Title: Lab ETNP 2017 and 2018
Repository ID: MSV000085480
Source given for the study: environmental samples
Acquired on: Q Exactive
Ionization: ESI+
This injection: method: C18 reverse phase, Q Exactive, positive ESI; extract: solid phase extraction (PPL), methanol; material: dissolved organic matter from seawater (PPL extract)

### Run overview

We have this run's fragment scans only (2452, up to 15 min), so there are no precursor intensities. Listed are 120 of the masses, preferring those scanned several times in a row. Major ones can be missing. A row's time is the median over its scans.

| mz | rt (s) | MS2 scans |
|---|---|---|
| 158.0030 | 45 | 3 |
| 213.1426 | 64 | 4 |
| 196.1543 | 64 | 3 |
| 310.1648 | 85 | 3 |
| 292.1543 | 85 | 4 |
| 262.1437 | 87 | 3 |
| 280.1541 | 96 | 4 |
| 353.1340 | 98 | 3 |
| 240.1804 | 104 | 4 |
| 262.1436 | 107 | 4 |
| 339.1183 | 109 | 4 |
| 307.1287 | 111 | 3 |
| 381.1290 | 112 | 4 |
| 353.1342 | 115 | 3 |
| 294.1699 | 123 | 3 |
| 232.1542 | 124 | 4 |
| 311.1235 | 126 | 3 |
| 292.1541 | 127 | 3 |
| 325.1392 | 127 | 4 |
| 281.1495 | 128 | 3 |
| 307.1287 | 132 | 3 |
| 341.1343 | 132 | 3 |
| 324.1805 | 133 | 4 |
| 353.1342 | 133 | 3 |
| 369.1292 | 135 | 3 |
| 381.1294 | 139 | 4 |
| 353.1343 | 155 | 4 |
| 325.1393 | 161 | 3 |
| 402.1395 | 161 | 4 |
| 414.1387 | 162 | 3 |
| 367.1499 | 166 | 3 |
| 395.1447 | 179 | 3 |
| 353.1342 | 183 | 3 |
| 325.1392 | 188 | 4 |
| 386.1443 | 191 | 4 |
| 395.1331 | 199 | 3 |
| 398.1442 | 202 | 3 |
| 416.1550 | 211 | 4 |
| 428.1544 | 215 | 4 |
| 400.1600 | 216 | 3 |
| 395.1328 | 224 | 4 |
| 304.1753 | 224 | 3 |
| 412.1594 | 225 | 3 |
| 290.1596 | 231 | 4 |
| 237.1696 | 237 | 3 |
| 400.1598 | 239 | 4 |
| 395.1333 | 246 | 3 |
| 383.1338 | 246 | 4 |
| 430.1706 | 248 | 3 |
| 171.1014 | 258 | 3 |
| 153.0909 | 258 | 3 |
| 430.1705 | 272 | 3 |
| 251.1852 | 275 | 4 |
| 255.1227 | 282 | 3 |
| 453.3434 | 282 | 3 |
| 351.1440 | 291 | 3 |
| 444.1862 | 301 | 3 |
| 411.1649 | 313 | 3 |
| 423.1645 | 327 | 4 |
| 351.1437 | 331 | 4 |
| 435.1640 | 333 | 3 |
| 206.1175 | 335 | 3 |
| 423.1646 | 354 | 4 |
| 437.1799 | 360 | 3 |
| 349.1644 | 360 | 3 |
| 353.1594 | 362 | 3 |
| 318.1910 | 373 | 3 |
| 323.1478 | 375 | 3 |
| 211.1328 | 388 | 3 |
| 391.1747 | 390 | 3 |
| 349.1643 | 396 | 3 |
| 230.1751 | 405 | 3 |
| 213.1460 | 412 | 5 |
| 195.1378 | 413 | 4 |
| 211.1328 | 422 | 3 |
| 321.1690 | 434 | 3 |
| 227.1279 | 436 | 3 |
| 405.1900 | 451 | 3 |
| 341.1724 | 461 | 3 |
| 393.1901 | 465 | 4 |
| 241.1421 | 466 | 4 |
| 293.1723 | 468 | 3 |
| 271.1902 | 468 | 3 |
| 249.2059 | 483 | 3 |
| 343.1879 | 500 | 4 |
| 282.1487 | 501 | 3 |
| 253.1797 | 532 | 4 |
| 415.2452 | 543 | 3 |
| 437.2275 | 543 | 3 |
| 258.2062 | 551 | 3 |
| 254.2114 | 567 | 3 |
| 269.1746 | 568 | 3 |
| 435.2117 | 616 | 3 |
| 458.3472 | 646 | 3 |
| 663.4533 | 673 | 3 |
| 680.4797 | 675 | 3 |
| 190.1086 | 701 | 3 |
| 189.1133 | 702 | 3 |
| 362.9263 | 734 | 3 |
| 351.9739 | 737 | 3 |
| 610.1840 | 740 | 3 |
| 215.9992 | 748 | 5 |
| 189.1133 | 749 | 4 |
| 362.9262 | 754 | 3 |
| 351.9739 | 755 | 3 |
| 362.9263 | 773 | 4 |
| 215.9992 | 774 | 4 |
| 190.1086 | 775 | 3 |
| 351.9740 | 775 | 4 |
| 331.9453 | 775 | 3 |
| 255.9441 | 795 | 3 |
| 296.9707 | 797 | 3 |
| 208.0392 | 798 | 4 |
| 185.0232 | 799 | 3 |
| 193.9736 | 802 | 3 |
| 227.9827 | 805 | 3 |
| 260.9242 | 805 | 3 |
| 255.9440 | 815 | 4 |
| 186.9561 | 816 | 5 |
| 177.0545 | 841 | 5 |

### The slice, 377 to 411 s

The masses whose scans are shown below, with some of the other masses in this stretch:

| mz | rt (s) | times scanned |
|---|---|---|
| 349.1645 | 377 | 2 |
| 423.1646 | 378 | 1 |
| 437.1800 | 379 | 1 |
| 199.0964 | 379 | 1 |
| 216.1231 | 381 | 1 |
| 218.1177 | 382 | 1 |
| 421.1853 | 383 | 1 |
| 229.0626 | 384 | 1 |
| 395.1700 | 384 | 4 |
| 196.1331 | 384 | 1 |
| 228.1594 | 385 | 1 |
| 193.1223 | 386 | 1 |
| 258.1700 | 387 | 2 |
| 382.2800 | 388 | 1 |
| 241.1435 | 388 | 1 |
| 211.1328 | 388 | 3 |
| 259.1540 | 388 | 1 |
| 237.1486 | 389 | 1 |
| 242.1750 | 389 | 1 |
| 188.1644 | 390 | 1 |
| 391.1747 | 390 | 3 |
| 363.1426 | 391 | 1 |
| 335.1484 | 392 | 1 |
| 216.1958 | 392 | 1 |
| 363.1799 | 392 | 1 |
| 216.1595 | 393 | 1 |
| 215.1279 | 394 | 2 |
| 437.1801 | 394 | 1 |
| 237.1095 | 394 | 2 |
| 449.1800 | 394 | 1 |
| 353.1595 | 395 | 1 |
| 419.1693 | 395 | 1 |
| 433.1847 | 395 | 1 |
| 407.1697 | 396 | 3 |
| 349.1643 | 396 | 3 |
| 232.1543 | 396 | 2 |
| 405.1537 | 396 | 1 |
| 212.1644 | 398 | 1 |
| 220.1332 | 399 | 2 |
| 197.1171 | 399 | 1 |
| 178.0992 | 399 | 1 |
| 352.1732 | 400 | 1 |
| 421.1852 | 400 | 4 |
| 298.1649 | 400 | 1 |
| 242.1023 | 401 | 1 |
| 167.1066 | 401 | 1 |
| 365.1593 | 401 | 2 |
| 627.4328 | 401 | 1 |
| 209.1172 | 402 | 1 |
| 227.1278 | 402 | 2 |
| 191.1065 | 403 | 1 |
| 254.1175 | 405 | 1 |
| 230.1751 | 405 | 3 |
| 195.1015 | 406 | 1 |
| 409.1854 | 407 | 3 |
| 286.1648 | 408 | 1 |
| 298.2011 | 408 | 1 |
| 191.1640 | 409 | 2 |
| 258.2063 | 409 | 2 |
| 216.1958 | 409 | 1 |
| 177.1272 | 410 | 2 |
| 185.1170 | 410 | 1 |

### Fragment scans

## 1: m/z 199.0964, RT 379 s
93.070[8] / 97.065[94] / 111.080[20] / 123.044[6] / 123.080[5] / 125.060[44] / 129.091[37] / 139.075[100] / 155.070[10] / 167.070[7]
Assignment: The ion is C10H15O4+.
Fragment ions: 167.070 C9H11O3+; 155.070 C8H11O3+; 139.075 C8H11O2+; 129.091 C7H13O2+; 125.060 C7H9O2+; 123.080 C8H11O+; 123.044 C7H7O2+; 111.080 C7H11O+; 97.065 C6H9O+; 93.070 C7H9+

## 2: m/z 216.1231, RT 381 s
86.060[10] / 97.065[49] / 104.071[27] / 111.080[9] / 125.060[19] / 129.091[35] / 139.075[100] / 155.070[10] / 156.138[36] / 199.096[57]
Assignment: The ion is C10H18NO4+.
Fragment ions: 199.096 C10H15O4+; 155.070 C8H11O3+; 139.075 C8H11O2+; 129.091 C7H13O2+; 125.060 C7H9O2+; 111.080 C7H11O+; 97.065 C6H9O+

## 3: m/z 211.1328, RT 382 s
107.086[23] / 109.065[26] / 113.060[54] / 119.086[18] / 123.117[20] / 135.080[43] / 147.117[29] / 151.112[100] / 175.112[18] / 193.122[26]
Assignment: The ion is C12H19O3+.
Fragment ions: 193.122 C12H17O2+; 175.112 C12H15O+; 151.112 C10H15O+; 147.117 C11H15+; 135.080 C9H11O+; 123.117 C9H15+; 119.086 C9H11+; 113.060 C6H9O2+; 109.065 C7H9O+; 107.086 C8H11+

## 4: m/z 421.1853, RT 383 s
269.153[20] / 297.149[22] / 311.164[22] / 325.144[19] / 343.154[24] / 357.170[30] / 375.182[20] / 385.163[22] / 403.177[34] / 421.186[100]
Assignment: Likely formula C22H28O8 ([M+H]+, ion C22H29O8+).
Fragment ions: 421.186 precursor; 357.170 C21H25O5+; 343.154 C20H23O5+; 325.144 C20H21O4+; 311.164 C20H23O3+; 297.149 C19H21O3+; 269.153 C18H21O2+

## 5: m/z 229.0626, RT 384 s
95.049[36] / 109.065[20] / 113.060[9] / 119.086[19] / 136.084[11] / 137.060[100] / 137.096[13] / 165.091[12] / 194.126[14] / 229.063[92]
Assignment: Formula candidates: C10H14O4P+ 0.67; C11H14ClO3+ 0.28. Top candidate: [M+H]+ of C10H13O4P. Under C10H14O4P+: fragments: 137.096 C9H13O+, 119.086 C9H11+, 109.065 C7H9O+, 95.049 C6H7O+.

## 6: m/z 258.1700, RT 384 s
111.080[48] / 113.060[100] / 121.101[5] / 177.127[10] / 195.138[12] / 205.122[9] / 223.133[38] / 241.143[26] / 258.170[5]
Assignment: The ion is C13H24NO4+. Class: Lactones.
Fragment ions: 258.170 precursor; 241.143 C13H21O4+; 223.133 C13H19O3+; 205.122 C13H17O2+; 195.138 C12H19O2+; 177.127 C12H17O+; 121.101 C9H13+; 113.060 C6H9O2+; 111.080 C7H11O+

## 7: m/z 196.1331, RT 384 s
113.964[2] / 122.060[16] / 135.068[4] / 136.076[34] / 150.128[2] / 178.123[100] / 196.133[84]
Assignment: The ion is C11H18NO2+.
Fragment ions: 196.133 precursor; 178.123 C11H16NO+; 136.076 C8H10NO+; 122.060 C7H8NO+

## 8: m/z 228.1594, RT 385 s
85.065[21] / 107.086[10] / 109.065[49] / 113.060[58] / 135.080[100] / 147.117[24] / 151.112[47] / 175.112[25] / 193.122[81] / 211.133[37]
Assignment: The ion is C12H22NO3+.
Fragment ions: 211.133 C12H19O3+; 193.122 C12H17O2+; 175.112 C12H15O+; 151.112 C10H15O+; 147.117 C11H15+; 135.080 C9H11O+; 113.060 C6H9O2+; 109.065 C7H9O+; 107.086 C8H11+; 85.065 C5H9O+

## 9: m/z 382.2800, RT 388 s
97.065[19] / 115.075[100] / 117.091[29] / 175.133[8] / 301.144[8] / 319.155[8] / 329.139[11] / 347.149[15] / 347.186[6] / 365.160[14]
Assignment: Best ion formula, uncertain: C18H40NO7+. This spectrum alone may not be enough to confirm it.
Fragment ions: 175.133 C9H19O3+; 117.091 C6H13O2+; 115.075 C6H11O2+; 97.065 C6H9O+

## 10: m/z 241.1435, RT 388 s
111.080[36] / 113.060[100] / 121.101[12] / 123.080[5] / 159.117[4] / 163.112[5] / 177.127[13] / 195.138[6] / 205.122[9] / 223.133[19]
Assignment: The ion is C13H21O4+.
Fragment ions: 223.133 C13H19O3+; 205.122 C13H17O2+; 195.138 C12H19O2+; 177.127 C12H17O+; 163.112 C11H15O+; 123.080 C8H11O+; 121.101 C9H13+; 113.060 C6H9O2+; 111.080 C7H11O+

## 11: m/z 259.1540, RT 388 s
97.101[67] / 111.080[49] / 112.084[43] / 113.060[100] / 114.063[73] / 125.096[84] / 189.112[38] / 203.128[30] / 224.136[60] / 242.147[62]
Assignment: The ion is C13H23O5+.
Fragment ions: 203.128 C10H19O4+; 189.112 C9H17O4+; 125.096 C8H13O+; 113.060 C6H9O2+; 111.080 C7H11O+; 97.101 C7H13+

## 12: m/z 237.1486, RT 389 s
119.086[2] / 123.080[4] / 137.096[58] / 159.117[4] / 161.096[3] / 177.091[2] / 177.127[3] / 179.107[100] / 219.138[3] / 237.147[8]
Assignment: The ion is C14H21O3+.
Fragment ions: 237.147 precursor; 179.107 C11H15O2+; 137.096 C9H13O+

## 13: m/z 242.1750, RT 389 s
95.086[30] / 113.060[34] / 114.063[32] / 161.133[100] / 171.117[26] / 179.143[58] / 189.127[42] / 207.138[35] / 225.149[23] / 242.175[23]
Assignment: The ion is C13H24NO3+.
Fragment ions: 242.175 precursor; 225.149 C13H21O3+; 207.138 C13H19O2+; 189.127 C13H17O+; 179.143 C12H19O+; 171.117 C13H15+; 161.133 C12H17+; 113.060 C6H9O2+; 95.086 C7H11+

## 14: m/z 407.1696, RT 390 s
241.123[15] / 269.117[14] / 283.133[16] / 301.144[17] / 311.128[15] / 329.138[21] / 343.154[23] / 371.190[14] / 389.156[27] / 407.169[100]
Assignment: Likely formula C21H26O8 ([M+H]+, ion C21H27O8+).
Fragment ions: 407.169 precursor; 343.154 C20H23O5+; 329.138 C19H21O5+; 311.128 C19H19O4+; 301.144 C18H21O4+; 283.133 C18H19O3+; 269.117 C17H17O3+; 241.123 C16H17O2+

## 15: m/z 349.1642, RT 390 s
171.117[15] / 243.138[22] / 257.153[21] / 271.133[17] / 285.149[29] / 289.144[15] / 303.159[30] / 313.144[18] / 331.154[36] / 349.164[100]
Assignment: The ion is C19H25O6+.
Fragment ions: 349.164 precursor; 331.154 C19H23O5+; 313.144 C19H21O4+; 303.159 C18H23O4+; 289.144 C17H21O4+; 285.149 C18H21O3+; 271.133 C17H19O3+; 257.153 C17H21O2+; 243.138 C16H19O2+; 171.117 C13H15+

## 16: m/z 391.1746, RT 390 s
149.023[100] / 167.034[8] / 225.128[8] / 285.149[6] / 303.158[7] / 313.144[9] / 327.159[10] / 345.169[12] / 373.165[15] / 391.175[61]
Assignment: Likely formula C21H26O7 ([M+H]+, ion C21H27O7+).
Fragment ions: 391.175 precursor; 373.165 C21H25O6+; 345.169 C20H25O5+; 327.159 C20H23O4+; 313.144 C19H21O4+; 285.149 C18H21O3+; 167.034 C8H7O4+; 149.023 C8H5O3+
Structure candidates for C21H26O7 [M+H]+, most likely first: 0.24 Salvinorin B, COC(=O)C1CC(O)C(=O)C2C1(C)CCC1C(=O)OC(c3ccoc3)CC12C; 0.10 C=C1CC23CC1(O)CCC2C12C=COC(O1)C(C)(C(=O)OC)C2C3C(=O)OC; 0.06 CCOC(=O)C1CC(O)CC2C1C1CC3(OC(c4ccoc4)CC23C)C(=O)O1; 0.60 something else

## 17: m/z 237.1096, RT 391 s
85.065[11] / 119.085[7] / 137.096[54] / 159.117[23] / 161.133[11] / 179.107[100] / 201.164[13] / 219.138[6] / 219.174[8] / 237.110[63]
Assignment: Best ion formula, uncertain: C11H18NaO4+.
Fragment ions: 237.110 precursor; 179.107 C11H15O2+; 137.096 C9H13O+; 119.085 C9H11+; 85.065 C5H9O+

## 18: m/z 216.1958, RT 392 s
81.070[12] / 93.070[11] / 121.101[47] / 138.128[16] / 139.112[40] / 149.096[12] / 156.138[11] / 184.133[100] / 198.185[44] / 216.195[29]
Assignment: The ion is C12H26NO2+.
Fragment ions: 216.195 precursor; 198.185 C12H24NO+; 156.138 C9H18NO+; 139.112 C9H15O+; 138.128 C9H16N+; 121.101 C9H13+; 93.070 C7H9+; 81.070 C6H9+

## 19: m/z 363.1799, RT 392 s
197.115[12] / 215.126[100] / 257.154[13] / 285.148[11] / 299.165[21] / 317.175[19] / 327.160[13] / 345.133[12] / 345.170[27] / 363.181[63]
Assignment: Likely formula C20H26O6 ([M+H]+, ion C20H27O6+).
Fragment ions: 363.181 precursor; 345.170 C20H25O5+; 327.160 C20H23O4+; 317.175 C19H25O4+; 299.165 C19H23O3+; 285.148 C18H21O3+; 257.154 C17H21O2+

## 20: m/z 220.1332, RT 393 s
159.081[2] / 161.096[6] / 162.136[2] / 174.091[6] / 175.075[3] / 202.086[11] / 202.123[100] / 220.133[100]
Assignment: Likely formula C13H17NO2 ([M+H]+, ion C13H18NO2+).
Fragment ions: 220.133 precursor; 202.123 C13H16NO+; 174.091 C11H12NO+; 161.096 C11H13O+
Structure candidates for C13H17NO2 [M+H]+, most likely first: 0.13 N-[4-(2-methylpropyl)phenyl]-2-oxopropanamide, CC(=O)C(=O)Nc1ccc(CC(C)C)cc1; 0.87 something else

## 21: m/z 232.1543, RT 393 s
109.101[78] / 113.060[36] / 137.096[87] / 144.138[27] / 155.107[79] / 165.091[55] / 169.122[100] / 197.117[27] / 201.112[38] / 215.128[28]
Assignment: The ion is C11H22NO4+.
Fragment ions: 215.128 C11H19O4+; 201.112 C10H17O4+; 197.117 C11H17O3+; 169.122 C10H17O2+; 165.091 C10H13O2+; 155.107 C9H15O2+; 137.096 C9H13O+; 113.060 C6H9O2+; 109.101 C8H13+

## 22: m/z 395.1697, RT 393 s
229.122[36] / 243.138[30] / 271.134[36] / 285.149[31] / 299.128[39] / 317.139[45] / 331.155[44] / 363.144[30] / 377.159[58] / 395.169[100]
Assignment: Likely formula C20H26O8 ([M+H]+, ion C20H27O8+).
Fragment ions: 395.169 precursor; 377.159 C20H25O7+; 363.144 C19H23O7+; 331.155 C19H23O5+; 317.139 C18H21O5+; 299.128 C18H19O4+; 285.149 C18H21O3+; 271.134 C17H19O3+; 243.138 C16H19O2+; 229.122 C15H17O2+

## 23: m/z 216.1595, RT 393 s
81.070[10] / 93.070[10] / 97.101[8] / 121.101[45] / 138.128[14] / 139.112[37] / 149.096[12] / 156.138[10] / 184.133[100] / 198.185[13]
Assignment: Likely formula C11H21NO3 ([M+H]+, ion C11H22NO3+). Class: Fatty Acyls.
Fragment ions: 184.133 C10H18NO2+; 156.138 C9H18NO+; 149.096 C10H13O+; 139.112 C9H15O+; 138.128 C9H16N+; 121.101 C9H13+; 97.101 C7H13+; 93.070 C7H9+; 81.070 C6H9+

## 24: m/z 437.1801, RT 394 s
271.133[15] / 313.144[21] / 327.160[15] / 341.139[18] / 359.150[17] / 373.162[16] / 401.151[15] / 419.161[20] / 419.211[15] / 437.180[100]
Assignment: Best ion formula, uncertain: C22H29O9+. Class: Prenol lipids.
Fragment ions: 437.180 precursor; 359.150 C20H23O6+; 327.160 C20H23O4+; 313.144 C19H21O4+; 271.133 C17H19O3+
Structure candidates for C22H28O9 [M+H]+, most likely first: 0.37 holocanthone, CC(=O)OC1C(=O)OC2CC3C(C)=CC(=O)C(O)C3(C)C3C4(O)OCC23C1C(C)C4O; 0.63 something else

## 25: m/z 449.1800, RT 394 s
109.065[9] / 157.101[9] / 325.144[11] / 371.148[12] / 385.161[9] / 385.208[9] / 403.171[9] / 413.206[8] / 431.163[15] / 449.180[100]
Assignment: Best ion formula, uncertain: C23H29O9+.
Fragment ions: 449.180 precursor; 325.144 C20H21O4+; 157.101 C12H13+; 109.065 C7H9O+

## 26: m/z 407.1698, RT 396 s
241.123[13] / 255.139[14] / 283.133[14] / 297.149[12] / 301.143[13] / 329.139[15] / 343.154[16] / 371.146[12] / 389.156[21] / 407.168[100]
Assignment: Likely formula C21H26O8 ([M+H]+, ion C21H27O8+).
Fragment ions: 407.168 precursor; 343.154 C20H23O5+; 329.139 C19H21O5+; 301.143 C18H21O4+; 297.149 C19H21O3+; 283.133 C18H19O3+; 241.123 C16H17O2+

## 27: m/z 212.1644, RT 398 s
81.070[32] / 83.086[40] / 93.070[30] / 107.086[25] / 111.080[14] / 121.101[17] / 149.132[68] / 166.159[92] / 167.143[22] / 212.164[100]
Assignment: The ion is C12H22NO2+.
Fragment ions: 212.164 precursor; 167.143 C11H19O+; 166.159 C11H20N+; 149.132 C11H17+; 121.101 C9H13+; 111.080 C7H11O+; 107.086 C8H11+; 93.070 C7H9+; 83.086 C6H11+; 81.070 C6H9+

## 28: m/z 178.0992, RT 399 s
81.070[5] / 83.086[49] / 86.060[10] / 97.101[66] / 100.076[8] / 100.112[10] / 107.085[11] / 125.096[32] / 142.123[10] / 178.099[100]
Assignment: [M+H]+ of C8H16ClNO; best candidate, uncertain: 8-chlorooctanamide, NC(=O)CCCCCCCCl. Class: Fatty Acyls.
Fragment ions: 178.099 precursor; 142.123 C8H16NO+; 100.112 C6H14N+; 100.076 C5H10NO+; 97.101 C7H13+; 86.060 C4H8NO+; 83.086 C6H11+; 81.070 C6H9+
Structure candidates for C8H16ClNO [M+H]+, most likely first: 0.64 8-chlorooctanamide, NC(=O)CCCCCCCCl; 0.36 something else

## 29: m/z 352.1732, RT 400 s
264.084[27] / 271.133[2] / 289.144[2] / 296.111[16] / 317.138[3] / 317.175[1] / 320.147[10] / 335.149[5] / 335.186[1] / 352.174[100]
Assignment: Best ion formula, uncertain: C16H27NNaO6+.
Fragment ions: 352.174 precursor; 320.147 C15H23NNaO5+; 296.111 C12H19NNaO6+; 264.084 C11H15NNaO5+

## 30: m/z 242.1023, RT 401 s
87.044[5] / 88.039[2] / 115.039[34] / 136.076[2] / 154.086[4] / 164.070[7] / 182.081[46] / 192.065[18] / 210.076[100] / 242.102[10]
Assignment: The ion is C11H16NO5+.
Fragment ions: 242.102 precursor; 210.076 C10H12NO4+; 192.065 C10H10NO3+; 182.081 C9H12NO3+; 164.070 C9H10NO2+; 115.039 C5H7O3+; 87.044 C4H7O2+

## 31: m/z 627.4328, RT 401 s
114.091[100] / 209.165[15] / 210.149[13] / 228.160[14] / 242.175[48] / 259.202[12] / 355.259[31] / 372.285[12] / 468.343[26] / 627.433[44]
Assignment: [M+H]+ of C32H58N4O8; best candidate, uncertain: COC(=O)CCCCCNC(=O)CCCCCNC(=O)CCCCCNC(=O)CCCCCNC(=O)CCCCC(=O)OC. Class: Fatty Acyls.
Fragment ions: 627.433 precursor; 468.343 C25H46N3O5+; 372.285 C19H38N3O4+; 355.259 C19H35N2O4+; 259.202 C13H27N2O3+; 242.175 C13H24NO3+; 228.160 C12H22NO3+; 210.149 C12H20NO2+; 209.165 C12H21N2O+; 114.091 C6H12NO+
Structure candidates for C32H58N4O8 [M+H]+, most likely first: 0.52 COC(=O)CCCCCNC(=O)CCCCCNC(=O)CCCCCNC(=O)CCCCCNC(=O)CCCCC(=O)OC; 0.48 something else

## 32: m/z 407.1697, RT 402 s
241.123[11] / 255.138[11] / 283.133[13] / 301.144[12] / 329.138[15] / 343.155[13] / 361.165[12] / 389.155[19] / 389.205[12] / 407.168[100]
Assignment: Likely formula C21H26O8 ([M+H]+, ion C21H27O8+).
Fragment ions: 407.168 precursor; 361.165 C20H25O6+; 329.138 C19H21O5+; 301.144 C18H21O4+; 283.133 C18H19O3+; 255.138 C17H19O2+; 241.123 C16H17O2+

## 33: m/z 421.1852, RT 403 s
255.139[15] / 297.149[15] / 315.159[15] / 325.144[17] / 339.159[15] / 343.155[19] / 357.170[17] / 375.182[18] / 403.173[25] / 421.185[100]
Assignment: Likely formula C22H28O8 ([M+H]+, ion C22H29O8+).
Fragment ions: 421.185 precursor; 357.170 C21H25O5+; 343.155 C20H23O5+; 339.159 C21H23O4+; 325.144 C20H21O4+; 315.159 C19H23O4+; 297.149 C19H21O3+; 255.139 C17H19O2+

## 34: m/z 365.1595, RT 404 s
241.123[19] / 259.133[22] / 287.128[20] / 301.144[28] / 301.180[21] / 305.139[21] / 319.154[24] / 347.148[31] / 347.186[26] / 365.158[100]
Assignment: Likely formula C19H24O7 ([M+H]+, ion C19H25O7+).
Fragment ions: 365.158 precursor; 347.148 C19H23O6+; 319.154 C18H23O5+; 305.139 C17H21O5+; 301.144 C18H21O4+; 287.128 C17H19O4+; 259.133 C16H19O3+; 241.123 C16H17O2+

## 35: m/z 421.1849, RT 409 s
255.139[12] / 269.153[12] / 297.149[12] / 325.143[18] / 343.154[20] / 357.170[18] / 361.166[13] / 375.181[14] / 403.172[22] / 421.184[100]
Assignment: Likely formula C22H28O8 ([M+H]+, ion C22H29O8+).
Fragment ions: 421.184 precursor; 357.170 C21H25O5+; 343.154 C20H23O5+; 325.143 C20H21O4+; 297.149 C19H21O3+; 269.153 C18H21O2+; 255.139 C17H19O2+

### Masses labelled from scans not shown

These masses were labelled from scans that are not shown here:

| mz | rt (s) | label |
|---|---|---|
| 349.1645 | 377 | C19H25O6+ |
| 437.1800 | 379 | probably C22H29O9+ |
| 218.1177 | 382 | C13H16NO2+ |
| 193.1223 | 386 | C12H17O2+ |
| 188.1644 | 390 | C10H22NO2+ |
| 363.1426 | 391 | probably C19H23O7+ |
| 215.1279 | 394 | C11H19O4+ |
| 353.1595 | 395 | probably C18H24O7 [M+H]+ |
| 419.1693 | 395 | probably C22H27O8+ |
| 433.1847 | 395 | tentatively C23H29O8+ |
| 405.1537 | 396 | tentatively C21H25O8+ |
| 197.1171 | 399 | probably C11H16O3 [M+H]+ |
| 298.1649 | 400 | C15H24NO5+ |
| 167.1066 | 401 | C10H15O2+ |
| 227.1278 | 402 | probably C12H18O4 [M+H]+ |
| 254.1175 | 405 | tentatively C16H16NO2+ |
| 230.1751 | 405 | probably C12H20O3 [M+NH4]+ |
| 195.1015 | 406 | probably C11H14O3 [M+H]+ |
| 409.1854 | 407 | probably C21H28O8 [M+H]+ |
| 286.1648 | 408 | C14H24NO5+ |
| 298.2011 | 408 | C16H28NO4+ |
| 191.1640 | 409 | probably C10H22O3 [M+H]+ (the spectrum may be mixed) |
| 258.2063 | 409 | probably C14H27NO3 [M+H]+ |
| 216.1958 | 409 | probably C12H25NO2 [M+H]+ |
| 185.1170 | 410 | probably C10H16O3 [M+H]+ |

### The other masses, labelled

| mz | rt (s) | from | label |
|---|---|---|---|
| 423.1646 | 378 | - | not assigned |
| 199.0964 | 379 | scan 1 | C10H15O4+ |
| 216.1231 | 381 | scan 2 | C10H18NO4+ |
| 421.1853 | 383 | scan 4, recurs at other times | probably C22H28O8 [M+H]+ (perhaps background, or a peak's tail) |
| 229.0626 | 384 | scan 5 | not assigned |
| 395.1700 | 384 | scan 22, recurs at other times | probably C20H26O8 [M+H]+ (perhaps background, or a peak's tail) |
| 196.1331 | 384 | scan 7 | C11H18NO2+ |
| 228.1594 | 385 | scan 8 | C12H22NO3+ |
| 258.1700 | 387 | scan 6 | C13H24NO4+ |
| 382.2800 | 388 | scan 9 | tentatively C18H40NO7+ |
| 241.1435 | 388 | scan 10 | C13H21O4+ |
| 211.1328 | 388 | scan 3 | C12H19O3+ |
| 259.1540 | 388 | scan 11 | C13H23O5+ |
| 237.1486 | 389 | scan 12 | C14H21O3+ |
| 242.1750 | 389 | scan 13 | C13H24NO3+ |
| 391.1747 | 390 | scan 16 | probably C21H26O7 [M+H]+ |
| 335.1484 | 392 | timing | probably [M+H-H2O]+ of the molecule that gives 353.1595 (C18H24O7) |
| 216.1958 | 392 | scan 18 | C12H26NO2+ |
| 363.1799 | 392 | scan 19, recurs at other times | probably C20H26O6 [M+H]+ (perhaps background, or a peak's tail) |
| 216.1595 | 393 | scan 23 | probably C11H21NO3 [M+H]+ |
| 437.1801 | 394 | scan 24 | tentatively C22H29O9+ |
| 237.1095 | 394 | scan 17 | tentatively C11H18NaO4+ |
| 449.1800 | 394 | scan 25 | tentatively C23H29O9+ |
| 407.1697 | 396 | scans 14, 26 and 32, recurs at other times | probably C21H26O8 [M+H]+ (perhaps background, or a peak's tail) |
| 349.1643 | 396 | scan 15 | C19H25O6+ |
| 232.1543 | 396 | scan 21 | C11H22NO4+ |
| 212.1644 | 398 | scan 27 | C12H22NO2+ |
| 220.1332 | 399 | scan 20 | probably C13H17NO2 [M+H]+ |
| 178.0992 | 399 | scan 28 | tentatively 8-chlorooctanamide, C8H16ClNO [M+H]+ |
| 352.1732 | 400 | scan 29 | tentatively C16H27NNaO6+ |
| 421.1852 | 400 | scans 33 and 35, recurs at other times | probably C22H28O8 [M+H]+ (perhaps background, or a peak's tail) |
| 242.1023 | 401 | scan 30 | C11H16NO5+ |
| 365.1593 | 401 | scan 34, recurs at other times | probably C19H24O7 [M+H]+ (perhaps background, or a peak's tail) |
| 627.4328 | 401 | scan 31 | tentatively COC(=O)CCCCCNC(=O)CCCCCNC(=O)CCCCCNC(=O)CCCCCNC(=O)CCCCC(=O)OC, C32H58N4O8 [M+H]+, usually a lab contaminant |
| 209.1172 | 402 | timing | probably [M+H-H2O]+ of the molecule that gives 227.1278 (C12H18O4) |
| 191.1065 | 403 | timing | probably [M+H-2H2O]+ of the molecule that gives 227.1278 (C12H18O4) |
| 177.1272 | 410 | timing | probably [M+H-2H2O]+ of the molecule that gives 230.1751 (C12H20O3) |

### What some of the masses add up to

- At 395 s, 2 masses probably come from one molecule, C18H24O7: 353.1595 [M+H]+ and 335.1484 [M+H-H2O]+.
- At 402 s, 3 masses probably come from one molecule, C12H18O4: 227.1278 [M+H]+, 209.1172 [M+H-H2O]+ and 191.1065 [M+H-2H2O]+.
- At 405 s, 2 masses probably come from one molecule, C12H20O3: 230.1751 [M+NH4]+ and 177.1272 [M+H-2H2O]+.